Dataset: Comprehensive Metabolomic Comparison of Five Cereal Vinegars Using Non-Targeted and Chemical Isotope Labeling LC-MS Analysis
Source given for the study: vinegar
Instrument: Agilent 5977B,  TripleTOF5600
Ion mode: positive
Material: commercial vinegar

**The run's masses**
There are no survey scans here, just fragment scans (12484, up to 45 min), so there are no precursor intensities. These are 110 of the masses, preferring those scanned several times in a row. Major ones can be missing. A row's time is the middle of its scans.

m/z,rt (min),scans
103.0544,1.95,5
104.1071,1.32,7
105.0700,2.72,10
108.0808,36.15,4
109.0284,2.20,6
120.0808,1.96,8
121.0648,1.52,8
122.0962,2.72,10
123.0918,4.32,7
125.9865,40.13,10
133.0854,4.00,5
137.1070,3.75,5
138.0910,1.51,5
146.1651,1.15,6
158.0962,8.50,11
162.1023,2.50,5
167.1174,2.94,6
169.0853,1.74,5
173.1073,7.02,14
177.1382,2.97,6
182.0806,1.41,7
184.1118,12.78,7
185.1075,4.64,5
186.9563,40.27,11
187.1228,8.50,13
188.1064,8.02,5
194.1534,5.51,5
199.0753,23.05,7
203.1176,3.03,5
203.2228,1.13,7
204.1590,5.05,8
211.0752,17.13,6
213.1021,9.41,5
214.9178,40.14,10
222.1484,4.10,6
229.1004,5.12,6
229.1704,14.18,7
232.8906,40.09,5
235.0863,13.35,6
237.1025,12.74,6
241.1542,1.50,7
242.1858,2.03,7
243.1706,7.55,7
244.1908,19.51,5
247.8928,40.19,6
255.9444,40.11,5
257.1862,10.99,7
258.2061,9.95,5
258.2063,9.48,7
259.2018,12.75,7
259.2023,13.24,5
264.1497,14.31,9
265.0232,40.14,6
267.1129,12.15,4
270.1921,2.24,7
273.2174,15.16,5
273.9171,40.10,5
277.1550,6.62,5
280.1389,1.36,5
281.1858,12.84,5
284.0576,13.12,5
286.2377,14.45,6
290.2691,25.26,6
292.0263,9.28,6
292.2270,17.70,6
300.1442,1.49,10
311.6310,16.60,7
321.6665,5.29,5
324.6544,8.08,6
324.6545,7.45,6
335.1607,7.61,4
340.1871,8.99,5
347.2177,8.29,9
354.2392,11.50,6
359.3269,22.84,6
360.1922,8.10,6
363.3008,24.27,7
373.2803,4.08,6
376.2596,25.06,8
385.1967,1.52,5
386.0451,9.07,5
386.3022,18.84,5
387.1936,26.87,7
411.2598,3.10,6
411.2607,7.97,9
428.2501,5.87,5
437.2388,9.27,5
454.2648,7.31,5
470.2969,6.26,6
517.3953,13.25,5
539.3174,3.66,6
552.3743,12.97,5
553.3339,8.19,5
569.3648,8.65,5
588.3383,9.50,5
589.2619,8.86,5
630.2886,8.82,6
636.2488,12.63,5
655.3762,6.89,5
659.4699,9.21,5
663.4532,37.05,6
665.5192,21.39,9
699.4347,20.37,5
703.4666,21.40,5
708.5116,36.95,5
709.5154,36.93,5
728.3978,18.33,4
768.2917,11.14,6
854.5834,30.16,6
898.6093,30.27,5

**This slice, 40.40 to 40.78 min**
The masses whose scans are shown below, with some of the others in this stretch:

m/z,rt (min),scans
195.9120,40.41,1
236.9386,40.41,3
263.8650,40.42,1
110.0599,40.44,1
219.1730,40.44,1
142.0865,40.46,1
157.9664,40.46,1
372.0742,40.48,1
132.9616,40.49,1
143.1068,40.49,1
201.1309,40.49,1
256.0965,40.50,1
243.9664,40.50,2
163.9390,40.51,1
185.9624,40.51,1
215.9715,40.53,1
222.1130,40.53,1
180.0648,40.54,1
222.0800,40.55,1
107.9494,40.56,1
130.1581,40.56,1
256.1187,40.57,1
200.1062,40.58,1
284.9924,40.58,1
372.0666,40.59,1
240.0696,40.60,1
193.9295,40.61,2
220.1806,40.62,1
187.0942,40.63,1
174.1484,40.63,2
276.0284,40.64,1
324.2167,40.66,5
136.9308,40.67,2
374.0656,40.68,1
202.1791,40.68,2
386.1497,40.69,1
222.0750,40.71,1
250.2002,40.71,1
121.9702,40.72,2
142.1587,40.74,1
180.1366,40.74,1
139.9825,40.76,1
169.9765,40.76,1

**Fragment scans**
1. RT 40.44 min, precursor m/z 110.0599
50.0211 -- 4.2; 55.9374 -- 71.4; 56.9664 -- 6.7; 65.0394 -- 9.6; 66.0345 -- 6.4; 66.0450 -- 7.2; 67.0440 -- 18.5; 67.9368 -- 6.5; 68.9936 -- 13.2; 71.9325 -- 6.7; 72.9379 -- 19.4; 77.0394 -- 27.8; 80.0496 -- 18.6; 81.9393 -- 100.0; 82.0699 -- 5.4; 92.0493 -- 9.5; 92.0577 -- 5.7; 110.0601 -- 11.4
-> Best ion formula, uncertain: C6H8NO+. This spectrum alone may not be enough to confirm it. Some main peaks are unassigned, so the spectrum may be mixed.

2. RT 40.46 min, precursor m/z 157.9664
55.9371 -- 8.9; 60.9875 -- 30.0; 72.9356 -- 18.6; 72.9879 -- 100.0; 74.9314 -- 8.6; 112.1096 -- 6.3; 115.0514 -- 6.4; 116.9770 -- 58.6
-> Likely inorganic or metal-containing ion.

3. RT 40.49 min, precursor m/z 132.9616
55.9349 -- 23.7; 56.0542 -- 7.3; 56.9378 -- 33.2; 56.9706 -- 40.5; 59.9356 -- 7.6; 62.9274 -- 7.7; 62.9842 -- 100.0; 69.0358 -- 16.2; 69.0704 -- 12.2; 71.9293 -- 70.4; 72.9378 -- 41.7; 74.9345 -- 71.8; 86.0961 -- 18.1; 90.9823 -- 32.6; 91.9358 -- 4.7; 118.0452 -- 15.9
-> Not annotated.

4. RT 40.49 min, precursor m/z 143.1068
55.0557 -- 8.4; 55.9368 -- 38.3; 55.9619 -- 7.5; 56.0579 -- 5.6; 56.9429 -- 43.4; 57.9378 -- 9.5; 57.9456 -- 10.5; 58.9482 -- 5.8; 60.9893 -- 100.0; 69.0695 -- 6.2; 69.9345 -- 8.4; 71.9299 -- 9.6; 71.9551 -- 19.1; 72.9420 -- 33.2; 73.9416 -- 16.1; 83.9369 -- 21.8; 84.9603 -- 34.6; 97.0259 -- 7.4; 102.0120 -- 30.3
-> Best ion formula, uncertain: C8H15O2+. Some main peaks are unassigned, so the spectrum may be mixed.

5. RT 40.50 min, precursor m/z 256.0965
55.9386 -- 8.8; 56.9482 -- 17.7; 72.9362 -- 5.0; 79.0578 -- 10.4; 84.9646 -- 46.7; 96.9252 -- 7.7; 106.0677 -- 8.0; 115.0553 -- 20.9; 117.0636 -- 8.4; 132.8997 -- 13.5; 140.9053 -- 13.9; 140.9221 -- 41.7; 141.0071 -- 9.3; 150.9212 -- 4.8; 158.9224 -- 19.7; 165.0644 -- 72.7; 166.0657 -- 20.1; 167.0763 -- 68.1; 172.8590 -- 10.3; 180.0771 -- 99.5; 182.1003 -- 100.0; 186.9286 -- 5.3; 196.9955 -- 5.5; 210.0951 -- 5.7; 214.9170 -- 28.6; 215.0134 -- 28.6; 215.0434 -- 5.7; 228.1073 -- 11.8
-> Composition C15H14NO3+; not identified further. Some main peaks are unassigned, so the spectrum may be mixed.

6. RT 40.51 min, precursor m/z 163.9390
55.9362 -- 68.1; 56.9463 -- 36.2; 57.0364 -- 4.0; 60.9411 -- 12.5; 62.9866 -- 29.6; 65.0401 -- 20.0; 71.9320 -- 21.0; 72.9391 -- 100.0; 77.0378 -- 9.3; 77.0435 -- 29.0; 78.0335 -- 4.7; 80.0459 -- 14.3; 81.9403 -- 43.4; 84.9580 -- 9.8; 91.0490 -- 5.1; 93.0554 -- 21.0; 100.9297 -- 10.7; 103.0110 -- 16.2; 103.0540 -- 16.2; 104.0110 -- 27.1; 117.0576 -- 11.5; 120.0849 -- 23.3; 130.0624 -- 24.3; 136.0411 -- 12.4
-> No confident match or formula.

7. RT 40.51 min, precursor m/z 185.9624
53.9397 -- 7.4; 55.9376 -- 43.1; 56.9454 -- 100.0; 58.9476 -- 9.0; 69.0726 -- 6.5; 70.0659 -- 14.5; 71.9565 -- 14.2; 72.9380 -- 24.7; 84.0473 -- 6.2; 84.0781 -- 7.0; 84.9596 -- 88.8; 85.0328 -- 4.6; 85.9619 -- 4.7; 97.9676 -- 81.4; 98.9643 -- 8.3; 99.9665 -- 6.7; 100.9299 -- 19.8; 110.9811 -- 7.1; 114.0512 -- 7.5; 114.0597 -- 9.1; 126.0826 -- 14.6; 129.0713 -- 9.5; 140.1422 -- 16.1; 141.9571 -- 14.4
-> Likely inorganic or metal-containing ion.

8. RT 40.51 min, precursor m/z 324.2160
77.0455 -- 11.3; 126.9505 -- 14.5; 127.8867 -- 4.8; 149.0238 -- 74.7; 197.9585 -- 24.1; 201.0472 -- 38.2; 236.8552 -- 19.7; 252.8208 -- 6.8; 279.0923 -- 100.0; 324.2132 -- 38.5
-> Likely formula C18H26O4 ([M+NH4]+, ion C18H30NO4+). Some main peaks are unassigned, so the spectrum may be mixed.

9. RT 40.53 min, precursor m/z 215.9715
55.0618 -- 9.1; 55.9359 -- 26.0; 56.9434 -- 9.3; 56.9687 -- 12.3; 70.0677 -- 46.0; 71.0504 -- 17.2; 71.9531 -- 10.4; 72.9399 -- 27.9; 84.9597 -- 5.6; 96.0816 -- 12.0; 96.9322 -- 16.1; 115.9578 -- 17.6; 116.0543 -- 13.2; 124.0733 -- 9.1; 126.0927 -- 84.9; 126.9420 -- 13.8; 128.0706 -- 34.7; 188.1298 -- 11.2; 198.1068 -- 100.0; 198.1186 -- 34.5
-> No confident match or formula.

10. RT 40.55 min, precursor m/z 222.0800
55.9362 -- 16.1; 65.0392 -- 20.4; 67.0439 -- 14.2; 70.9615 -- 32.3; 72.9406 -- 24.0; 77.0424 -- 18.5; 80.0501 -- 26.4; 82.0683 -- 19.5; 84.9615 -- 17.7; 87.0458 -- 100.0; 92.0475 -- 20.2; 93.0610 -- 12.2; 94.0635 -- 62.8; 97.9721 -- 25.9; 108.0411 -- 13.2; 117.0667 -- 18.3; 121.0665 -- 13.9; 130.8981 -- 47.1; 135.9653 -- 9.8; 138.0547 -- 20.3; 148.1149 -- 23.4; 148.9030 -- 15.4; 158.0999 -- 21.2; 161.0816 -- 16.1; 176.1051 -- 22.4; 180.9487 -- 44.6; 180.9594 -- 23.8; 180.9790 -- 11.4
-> Small ions: 80.0501 C5H6N+, 65.0392 C5H5+.

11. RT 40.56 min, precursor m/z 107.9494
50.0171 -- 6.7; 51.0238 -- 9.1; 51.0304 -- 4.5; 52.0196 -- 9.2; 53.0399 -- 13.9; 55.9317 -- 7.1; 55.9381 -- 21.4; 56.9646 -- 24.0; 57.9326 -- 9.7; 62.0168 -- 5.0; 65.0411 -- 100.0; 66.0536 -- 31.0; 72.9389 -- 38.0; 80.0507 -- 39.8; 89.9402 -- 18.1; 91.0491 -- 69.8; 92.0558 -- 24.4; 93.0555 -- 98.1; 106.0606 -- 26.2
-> Unknown.

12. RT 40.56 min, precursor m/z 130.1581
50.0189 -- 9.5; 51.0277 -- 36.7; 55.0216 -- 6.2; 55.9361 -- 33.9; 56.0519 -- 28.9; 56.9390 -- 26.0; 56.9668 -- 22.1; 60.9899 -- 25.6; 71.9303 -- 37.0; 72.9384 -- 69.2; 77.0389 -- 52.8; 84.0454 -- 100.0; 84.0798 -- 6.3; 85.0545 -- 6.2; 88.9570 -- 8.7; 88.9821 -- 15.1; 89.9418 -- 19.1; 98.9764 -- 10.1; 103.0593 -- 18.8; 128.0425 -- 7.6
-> Best ion formula, uncertain: C8H20N+. This spectrum alone may not be enough to confirm it. Some main peaks are unassigned, so the spectrum may be mixed.

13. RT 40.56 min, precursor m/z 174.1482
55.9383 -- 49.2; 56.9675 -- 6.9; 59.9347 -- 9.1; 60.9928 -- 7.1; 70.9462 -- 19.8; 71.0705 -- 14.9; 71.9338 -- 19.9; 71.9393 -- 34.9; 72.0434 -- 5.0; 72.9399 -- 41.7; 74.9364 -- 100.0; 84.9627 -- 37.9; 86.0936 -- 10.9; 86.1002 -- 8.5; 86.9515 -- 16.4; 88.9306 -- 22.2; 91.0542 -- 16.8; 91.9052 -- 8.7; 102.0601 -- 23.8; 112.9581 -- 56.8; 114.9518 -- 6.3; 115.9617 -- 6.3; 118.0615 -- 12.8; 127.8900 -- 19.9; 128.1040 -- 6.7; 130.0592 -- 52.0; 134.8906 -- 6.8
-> Best ion formula, uncertain: C9H20NO2+. Some main peaks are unassigned, so the spectrum may be mixed.

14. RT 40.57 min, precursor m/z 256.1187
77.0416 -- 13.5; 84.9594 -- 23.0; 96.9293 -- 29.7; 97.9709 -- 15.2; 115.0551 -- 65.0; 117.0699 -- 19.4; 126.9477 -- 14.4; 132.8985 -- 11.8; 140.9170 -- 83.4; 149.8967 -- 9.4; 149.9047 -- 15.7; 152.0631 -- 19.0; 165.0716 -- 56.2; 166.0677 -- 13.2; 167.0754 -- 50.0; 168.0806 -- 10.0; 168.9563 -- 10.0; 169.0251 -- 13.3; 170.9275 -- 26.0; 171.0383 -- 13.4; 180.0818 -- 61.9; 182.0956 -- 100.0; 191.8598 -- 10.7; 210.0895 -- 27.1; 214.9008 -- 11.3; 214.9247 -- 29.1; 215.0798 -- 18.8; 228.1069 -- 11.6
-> Small ions: 117.0699 C9H9+.

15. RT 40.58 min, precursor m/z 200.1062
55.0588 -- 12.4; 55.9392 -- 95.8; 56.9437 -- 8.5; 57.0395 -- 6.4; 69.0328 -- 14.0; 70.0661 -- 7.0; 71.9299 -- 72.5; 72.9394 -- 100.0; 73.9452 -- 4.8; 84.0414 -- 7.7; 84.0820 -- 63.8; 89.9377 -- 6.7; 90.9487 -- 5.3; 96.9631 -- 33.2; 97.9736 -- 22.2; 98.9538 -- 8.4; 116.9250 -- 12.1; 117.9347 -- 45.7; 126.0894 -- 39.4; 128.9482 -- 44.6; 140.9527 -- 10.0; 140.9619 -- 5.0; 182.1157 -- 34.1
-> Small ions: 84.0820 C5H10N+, 70.0661 C4H8N+.

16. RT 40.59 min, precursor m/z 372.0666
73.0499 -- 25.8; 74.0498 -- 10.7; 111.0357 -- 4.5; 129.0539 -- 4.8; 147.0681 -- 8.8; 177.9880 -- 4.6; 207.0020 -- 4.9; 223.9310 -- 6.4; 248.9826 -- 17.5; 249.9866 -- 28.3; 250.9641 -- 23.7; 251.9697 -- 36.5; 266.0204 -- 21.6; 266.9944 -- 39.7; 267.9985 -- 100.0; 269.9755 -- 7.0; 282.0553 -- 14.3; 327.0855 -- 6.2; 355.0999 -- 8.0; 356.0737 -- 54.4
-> Candidate ion formulas, none certain: C15H19NO6PS+ 0.18.

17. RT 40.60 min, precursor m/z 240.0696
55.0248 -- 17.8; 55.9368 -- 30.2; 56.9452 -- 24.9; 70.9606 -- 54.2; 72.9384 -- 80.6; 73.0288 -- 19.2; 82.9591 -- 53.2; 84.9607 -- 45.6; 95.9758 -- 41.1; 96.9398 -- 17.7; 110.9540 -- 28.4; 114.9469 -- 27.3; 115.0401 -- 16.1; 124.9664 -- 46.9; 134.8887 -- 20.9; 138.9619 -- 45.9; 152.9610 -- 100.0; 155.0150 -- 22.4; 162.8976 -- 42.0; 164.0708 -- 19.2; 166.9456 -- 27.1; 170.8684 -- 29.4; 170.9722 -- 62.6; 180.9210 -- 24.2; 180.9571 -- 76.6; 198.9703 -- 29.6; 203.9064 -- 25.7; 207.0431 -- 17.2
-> Small ions: 73.0288 C3H5O2+.

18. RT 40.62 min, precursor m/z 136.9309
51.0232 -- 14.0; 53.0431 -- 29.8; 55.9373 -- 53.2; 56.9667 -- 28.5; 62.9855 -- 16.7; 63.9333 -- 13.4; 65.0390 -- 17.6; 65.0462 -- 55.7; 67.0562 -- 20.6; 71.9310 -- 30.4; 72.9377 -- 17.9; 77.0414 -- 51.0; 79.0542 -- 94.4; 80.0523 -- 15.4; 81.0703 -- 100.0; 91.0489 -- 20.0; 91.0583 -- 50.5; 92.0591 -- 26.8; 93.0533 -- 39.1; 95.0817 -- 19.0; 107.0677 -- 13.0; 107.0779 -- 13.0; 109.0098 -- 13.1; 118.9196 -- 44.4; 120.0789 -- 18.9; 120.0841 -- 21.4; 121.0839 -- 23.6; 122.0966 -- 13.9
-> Mass differences fit H2O to 118.9196.

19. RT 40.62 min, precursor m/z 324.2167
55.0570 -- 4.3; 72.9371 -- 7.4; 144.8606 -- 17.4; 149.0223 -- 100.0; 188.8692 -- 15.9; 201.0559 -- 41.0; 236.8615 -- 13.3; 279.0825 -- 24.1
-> Best ion formula, uncertain: C18H30NO4+. Some main peaks are unassigned, so the spectrum may be mixed.

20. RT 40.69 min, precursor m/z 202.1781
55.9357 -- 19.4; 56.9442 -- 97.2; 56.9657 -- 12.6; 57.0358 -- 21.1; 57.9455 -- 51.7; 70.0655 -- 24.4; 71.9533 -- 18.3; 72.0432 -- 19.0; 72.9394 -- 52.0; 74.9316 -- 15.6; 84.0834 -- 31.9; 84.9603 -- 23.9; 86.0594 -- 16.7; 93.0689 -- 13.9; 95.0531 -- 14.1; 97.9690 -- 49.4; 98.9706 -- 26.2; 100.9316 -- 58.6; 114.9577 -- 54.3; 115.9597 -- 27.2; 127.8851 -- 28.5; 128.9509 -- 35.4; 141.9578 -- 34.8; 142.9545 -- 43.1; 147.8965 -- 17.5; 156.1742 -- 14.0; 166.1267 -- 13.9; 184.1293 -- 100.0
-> Small ions: 156.1742 C10H22N+, 86.0594 C4H8NO+, 72.0432 C3H6NO+.

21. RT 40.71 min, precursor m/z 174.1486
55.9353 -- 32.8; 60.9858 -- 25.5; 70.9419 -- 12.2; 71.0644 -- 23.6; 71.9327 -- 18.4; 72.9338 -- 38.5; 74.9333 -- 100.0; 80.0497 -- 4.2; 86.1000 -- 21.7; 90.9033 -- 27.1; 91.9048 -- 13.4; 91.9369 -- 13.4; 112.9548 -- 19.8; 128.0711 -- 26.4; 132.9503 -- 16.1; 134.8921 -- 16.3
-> Best ion formula, uncertain: C9H20NO2+. Some main peaks are unassigned, so the spectrum may be mixed.

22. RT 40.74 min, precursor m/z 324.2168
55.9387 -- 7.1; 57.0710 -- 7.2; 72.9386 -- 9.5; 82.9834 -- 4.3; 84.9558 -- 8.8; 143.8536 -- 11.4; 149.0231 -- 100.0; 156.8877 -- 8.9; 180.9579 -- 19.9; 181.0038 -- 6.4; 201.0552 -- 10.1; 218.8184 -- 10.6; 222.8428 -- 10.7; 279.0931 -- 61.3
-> Best ion formula, uncertain: C18H30NO4+. This scan alone may not settle the call. Some main peaks are unassigned, so the spectrum may be mixed.

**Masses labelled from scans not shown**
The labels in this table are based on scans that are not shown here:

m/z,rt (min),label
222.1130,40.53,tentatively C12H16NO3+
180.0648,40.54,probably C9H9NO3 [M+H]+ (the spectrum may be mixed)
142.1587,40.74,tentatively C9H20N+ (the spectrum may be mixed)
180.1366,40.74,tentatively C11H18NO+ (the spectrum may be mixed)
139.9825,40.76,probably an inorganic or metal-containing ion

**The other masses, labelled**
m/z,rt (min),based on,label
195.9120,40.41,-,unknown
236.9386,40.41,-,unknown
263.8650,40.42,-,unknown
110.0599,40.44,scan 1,tentatively C6H8NO+ (the spectrum may be mixed)
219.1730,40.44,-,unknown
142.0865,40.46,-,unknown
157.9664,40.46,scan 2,probably an inorganic or metal-containing ion
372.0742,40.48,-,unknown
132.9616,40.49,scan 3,unknown
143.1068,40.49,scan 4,tentatively C8H15O2+ (the spectrum may be mixed)
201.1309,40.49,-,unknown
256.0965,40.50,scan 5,probably C15H14NO3+ (the spectrum may be mixed)
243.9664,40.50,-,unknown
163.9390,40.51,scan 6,unknown
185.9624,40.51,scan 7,probably an inorganic or metal-containing ion
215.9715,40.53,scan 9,unknown
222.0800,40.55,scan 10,unknown
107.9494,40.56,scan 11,unknown
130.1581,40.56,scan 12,tentatively C8H20N+ (the spectrum may be mixed)
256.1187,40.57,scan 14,unknown
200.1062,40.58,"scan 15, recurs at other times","unknown (perhaps background, or a peak's tail)"
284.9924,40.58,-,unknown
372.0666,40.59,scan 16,unknown
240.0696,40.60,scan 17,unknown
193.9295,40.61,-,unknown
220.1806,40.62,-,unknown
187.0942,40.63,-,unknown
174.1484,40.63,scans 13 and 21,tentatively C9H20NO2+ (the spectrum may be mixed)
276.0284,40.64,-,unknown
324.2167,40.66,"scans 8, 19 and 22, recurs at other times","probably C18H26O4 [M+NH4]+ (the spectrum may be mixed) (perhaps background, or a peak's tail)"
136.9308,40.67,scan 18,unknown
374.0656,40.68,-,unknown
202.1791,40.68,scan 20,unknown
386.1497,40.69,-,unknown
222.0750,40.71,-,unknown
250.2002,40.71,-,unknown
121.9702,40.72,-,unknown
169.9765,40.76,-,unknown